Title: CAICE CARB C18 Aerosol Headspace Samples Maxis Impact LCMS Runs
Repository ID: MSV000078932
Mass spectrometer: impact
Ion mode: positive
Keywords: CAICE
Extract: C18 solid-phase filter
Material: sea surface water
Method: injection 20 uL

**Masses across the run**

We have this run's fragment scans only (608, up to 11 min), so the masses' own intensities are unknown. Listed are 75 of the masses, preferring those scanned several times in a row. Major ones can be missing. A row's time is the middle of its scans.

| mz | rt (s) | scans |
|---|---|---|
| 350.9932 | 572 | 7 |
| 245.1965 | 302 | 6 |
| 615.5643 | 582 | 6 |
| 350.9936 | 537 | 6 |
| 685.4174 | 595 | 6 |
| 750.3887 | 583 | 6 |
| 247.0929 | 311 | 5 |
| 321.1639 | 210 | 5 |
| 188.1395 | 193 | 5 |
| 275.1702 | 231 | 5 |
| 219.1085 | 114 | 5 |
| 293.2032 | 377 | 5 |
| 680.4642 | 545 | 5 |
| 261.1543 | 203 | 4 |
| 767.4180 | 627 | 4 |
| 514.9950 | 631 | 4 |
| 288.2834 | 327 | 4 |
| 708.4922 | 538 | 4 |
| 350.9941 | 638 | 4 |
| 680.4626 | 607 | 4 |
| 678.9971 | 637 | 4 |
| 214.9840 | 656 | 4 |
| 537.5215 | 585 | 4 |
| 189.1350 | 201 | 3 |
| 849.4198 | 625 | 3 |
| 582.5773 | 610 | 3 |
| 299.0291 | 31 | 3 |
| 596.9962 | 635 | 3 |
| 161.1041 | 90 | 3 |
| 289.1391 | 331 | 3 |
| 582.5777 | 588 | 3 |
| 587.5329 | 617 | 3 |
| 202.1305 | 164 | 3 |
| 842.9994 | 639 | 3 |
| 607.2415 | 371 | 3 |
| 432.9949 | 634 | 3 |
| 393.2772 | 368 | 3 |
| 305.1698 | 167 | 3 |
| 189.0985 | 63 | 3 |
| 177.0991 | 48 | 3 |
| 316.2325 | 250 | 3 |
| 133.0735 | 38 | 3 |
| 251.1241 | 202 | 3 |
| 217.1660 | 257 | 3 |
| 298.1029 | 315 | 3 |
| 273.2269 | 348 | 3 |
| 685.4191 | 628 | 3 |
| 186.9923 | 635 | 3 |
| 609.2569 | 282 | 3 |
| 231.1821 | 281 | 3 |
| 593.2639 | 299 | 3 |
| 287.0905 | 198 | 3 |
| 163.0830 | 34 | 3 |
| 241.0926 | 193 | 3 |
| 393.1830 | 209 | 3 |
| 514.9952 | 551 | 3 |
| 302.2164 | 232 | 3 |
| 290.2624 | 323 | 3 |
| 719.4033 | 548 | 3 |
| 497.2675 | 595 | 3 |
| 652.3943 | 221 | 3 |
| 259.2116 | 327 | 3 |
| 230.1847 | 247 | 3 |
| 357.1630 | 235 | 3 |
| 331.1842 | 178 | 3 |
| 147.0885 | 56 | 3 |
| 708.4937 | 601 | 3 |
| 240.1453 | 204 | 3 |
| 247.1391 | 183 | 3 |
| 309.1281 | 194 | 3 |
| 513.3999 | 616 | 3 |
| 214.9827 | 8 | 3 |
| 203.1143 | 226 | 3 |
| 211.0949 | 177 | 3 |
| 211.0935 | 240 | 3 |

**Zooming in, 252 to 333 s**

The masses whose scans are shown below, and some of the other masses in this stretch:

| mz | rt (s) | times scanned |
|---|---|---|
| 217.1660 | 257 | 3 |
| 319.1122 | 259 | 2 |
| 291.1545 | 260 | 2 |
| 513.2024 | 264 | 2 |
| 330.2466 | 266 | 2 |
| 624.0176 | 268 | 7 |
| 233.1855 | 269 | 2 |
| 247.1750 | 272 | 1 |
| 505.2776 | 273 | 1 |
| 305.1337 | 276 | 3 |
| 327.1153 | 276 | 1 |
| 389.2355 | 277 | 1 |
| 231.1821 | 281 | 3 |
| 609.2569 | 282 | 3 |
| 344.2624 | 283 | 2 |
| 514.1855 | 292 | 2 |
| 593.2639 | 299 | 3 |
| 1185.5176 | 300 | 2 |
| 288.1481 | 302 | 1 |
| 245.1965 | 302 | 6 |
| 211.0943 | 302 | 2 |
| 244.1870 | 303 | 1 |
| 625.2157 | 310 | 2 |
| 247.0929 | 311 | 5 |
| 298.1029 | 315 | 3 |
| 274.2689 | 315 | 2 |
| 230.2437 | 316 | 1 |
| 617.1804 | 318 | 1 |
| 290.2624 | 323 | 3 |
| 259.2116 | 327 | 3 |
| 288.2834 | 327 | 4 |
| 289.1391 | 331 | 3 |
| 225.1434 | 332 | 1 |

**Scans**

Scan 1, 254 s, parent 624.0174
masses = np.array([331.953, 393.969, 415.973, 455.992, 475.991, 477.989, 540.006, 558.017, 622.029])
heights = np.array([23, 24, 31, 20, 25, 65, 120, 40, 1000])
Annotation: Reads as inorganic or metal-containing ion. This scan alone may not settle the call. Confidence 0.76.

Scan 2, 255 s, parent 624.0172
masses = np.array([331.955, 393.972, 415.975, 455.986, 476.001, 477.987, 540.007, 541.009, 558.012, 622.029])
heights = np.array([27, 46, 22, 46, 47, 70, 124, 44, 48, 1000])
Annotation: Reads as inorganic or metal-containing ion. This scan alone may not settle the call. Confidence 0.77.

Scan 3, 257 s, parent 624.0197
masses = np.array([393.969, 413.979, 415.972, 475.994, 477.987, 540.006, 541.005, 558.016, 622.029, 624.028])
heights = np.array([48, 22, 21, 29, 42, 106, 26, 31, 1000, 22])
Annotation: Reads as inorganic or metal-containing ion. This scan alone may not settle the call. Confidence 0.76.

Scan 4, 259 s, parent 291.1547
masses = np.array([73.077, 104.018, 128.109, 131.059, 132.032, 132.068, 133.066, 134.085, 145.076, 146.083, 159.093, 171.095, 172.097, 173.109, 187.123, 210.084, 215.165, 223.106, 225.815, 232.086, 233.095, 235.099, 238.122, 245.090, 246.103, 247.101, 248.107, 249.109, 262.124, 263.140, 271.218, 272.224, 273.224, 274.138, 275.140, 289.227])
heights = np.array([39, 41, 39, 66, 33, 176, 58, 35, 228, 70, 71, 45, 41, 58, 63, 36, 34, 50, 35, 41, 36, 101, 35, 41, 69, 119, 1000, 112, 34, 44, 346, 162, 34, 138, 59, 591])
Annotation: Reads as metal adduct ion. This scan alone may not settle the call. Confidence 0.64.

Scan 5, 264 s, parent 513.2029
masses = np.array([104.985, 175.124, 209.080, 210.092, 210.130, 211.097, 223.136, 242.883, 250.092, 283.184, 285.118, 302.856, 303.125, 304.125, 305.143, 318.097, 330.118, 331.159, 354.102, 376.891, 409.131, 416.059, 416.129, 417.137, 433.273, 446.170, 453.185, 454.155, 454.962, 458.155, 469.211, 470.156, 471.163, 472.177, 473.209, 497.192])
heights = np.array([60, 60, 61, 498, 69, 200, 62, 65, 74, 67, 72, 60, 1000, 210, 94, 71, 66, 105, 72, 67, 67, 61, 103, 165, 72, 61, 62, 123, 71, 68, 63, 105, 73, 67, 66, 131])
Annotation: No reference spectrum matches. Tentative formulas, best first: C27H33N2O6S+ 0.12.

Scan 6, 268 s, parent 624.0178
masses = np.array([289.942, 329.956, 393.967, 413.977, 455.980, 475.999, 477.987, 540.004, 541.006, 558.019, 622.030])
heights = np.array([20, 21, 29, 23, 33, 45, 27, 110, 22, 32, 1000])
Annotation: Reads as inorganic or metal-containing ion. This scan alone may not settle the call. Confidence 0.78.

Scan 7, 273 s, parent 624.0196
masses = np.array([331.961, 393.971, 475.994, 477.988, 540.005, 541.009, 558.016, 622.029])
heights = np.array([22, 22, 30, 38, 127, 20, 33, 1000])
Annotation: Reads as inorganic or metal-containing ion. This scan alone may not settle the call. Confidence 0.78.

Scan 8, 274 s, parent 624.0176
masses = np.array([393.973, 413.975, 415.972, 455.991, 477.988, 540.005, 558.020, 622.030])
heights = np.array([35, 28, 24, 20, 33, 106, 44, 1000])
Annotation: Reads as inorganic or metal-containing ion. This scan alone may not settle the call. Confidence 0.78.

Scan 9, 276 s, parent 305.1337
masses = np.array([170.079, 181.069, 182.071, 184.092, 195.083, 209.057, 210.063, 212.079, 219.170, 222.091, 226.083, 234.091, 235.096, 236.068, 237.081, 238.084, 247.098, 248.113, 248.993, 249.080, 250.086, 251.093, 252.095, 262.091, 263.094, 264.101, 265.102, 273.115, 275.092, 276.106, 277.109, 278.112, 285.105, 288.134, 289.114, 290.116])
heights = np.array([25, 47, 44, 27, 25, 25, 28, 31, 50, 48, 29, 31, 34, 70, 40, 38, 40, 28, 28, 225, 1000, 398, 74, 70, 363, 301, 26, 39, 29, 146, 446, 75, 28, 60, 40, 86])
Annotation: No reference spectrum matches. Tentative formulas, best first: C17H21O5+ 0.21.

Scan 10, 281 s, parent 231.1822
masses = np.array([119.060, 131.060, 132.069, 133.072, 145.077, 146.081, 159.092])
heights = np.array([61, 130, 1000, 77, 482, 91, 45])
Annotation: [M+H]+ of C15H22N2; best candidate, uncertain: 2-octyl-1H-benzimidazole, CCCCCCCCc1nc2ccccc2[nH]1. Confidence 0.68. Class: Benzimidazoles.
Candidates for C15H22N2 [M+H]+, with the chance of each:
- 2-octyl-1H-benzimidazole, CCCCCCCCc1nc2ccccc2[nH]1 68%
- not listed 32%
Peak formulas, by exact mass:
- m/z 119.060 C7H7N2+ (loss of C8H16)
- m/z 131.060 C8H7N2+ (loss of C7H16)
- m/z 145.077 C9H9N2+ (loss of C6H14)
- m/z 159.092 C10H11N2+ (loss of C5H12)

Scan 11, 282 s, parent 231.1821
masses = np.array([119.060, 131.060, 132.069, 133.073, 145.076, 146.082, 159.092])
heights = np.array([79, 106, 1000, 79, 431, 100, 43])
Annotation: [M+H]+ of C15H22N2; best candidate, uncertain: 2-octyl-1H-benzimidazole, CCCCCCCCc1nc2ccccc2[nH]1. Confidence 0.62. Class: Benzimidazoles. This scan alone may not settle the call.
Candidates for C15H22N2 [M+H]+, with the chance of each:
- 2-octyl-1H-benzimidazole, CCCCCCCCc1nc2ccccc2[nH]1 62%
- not listed 38%
Peak formulas, by exact mass:
- m/z 119.060 C7H7N2+ (loss of C8H16)
- m/z 131.060 C8H7N2+ (loss of C7H16)
- m/z 145.076 C9H9N2+ (loss of C6H14)
- m/z 159.092 C10H11N2+ (loss of C5H12)

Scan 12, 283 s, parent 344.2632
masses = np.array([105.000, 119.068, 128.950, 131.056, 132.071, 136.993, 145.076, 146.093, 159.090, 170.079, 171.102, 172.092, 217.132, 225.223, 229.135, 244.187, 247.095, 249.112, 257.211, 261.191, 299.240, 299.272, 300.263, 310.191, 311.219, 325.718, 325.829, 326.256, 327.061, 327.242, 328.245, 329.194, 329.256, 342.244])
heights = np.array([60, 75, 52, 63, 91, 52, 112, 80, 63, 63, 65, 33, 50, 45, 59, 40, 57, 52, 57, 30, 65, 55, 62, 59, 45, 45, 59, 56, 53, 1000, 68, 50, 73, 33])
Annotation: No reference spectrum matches. No confident formula.

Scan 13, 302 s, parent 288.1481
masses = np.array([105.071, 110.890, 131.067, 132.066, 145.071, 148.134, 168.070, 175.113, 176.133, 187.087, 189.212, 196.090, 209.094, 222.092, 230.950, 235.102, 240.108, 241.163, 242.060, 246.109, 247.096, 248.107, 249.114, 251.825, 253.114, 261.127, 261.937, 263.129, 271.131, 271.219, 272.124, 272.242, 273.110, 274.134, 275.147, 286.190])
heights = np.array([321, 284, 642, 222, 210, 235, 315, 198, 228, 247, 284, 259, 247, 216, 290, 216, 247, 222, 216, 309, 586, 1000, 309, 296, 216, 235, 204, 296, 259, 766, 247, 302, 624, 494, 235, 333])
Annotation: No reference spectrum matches. No confident formula. Precursor loses H2O + NH3 to 253.114. Low-mass fragments fit 148.134 C7H18NO2+.

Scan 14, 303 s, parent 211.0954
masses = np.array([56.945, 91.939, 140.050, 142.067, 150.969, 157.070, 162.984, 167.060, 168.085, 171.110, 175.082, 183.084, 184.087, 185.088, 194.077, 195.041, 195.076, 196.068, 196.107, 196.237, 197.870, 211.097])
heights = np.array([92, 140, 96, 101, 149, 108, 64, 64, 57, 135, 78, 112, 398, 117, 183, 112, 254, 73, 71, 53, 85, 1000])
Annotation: [M+H]+ of C12H10N4; best candidate, uncertain: 2,3-Phenazinediamine, Nc1cc2nc3ccccc3nc2cc1N.

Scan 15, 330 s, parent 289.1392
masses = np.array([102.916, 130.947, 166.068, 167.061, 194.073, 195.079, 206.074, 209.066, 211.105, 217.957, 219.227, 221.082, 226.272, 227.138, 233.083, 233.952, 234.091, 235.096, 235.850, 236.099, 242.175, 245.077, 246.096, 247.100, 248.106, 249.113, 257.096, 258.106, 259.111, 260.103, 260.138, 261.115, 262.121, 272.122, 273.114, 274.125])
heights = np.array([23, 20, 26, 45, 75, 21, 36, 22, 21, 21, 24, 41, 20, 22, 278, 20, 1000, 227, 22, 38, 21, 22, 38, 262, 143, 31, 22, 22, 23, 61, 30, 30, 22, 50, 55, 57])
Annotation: Likely formula C18H16N4 ([M+H]+, ion C18H17N4+). Confidence 0.84.
Peak formulas, by exact mass:
- m/z 167.061 C11H7N2+ (loss of C7H10N2)
- m/z 194.073 C12H8N3+ (loss of C6H9N)
- m/z 221.082 C13H9N4+ (loss of C5H8)
- m/z 233.083 C14H9N4+ (loss of C4H8)
- m/z 247.100 C15H11N4+ (loss of C3H6)
- m/z 273.114 C17H13N4+ (loss of CH4)

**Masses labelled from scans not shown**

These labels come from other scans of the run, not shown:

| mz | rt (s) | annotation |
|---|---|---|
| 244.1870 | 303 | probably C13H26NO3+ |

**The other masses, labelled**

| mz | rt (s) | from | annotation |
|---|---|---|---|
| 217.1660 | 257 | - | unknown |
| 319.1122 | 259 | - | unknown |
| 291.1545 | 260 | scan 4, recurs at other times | probably a metal adduct ion (perhaps background, or a peak's tail) |
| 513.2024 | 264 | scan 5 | unknown |
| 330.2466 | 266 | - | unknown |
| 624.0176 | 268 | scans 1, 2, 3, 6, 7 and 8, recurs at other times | probably an inorganic or metal-containing ion (perhaps background, or a peak's tail) |
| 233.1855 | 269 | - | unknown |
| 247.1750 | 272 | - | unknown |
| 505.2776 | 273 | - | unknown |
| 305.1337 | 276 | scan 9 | unknown |
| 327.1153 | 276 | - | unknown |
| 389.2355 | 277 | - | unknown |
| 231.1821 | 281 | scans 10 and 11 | tentatively 2-octyl-1H-benzimidazole, C15H22N2 [M+H]+ |
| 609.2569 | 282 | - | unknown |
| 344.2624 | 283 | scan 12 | unknown |
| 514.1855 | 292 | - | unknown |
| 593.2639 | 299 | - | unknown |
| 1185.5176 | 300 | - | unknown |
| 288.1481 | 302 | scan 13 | unknown |
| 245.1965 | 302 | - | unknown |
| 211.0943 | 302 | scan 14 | tentatively 2,3-Phenazinediamine, C12H10N4 [M+H]+ |
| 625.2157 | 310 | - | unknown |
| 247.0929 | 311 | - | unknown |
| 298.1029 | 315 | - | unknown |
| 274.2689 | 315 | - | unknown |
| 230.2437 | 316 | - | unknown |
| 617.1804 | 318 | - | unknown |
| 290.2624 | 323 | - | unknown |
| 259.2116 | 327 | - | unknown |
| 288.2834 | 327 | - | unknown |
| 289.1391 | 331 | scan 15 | probably C18H16N4 [M+H]+ |
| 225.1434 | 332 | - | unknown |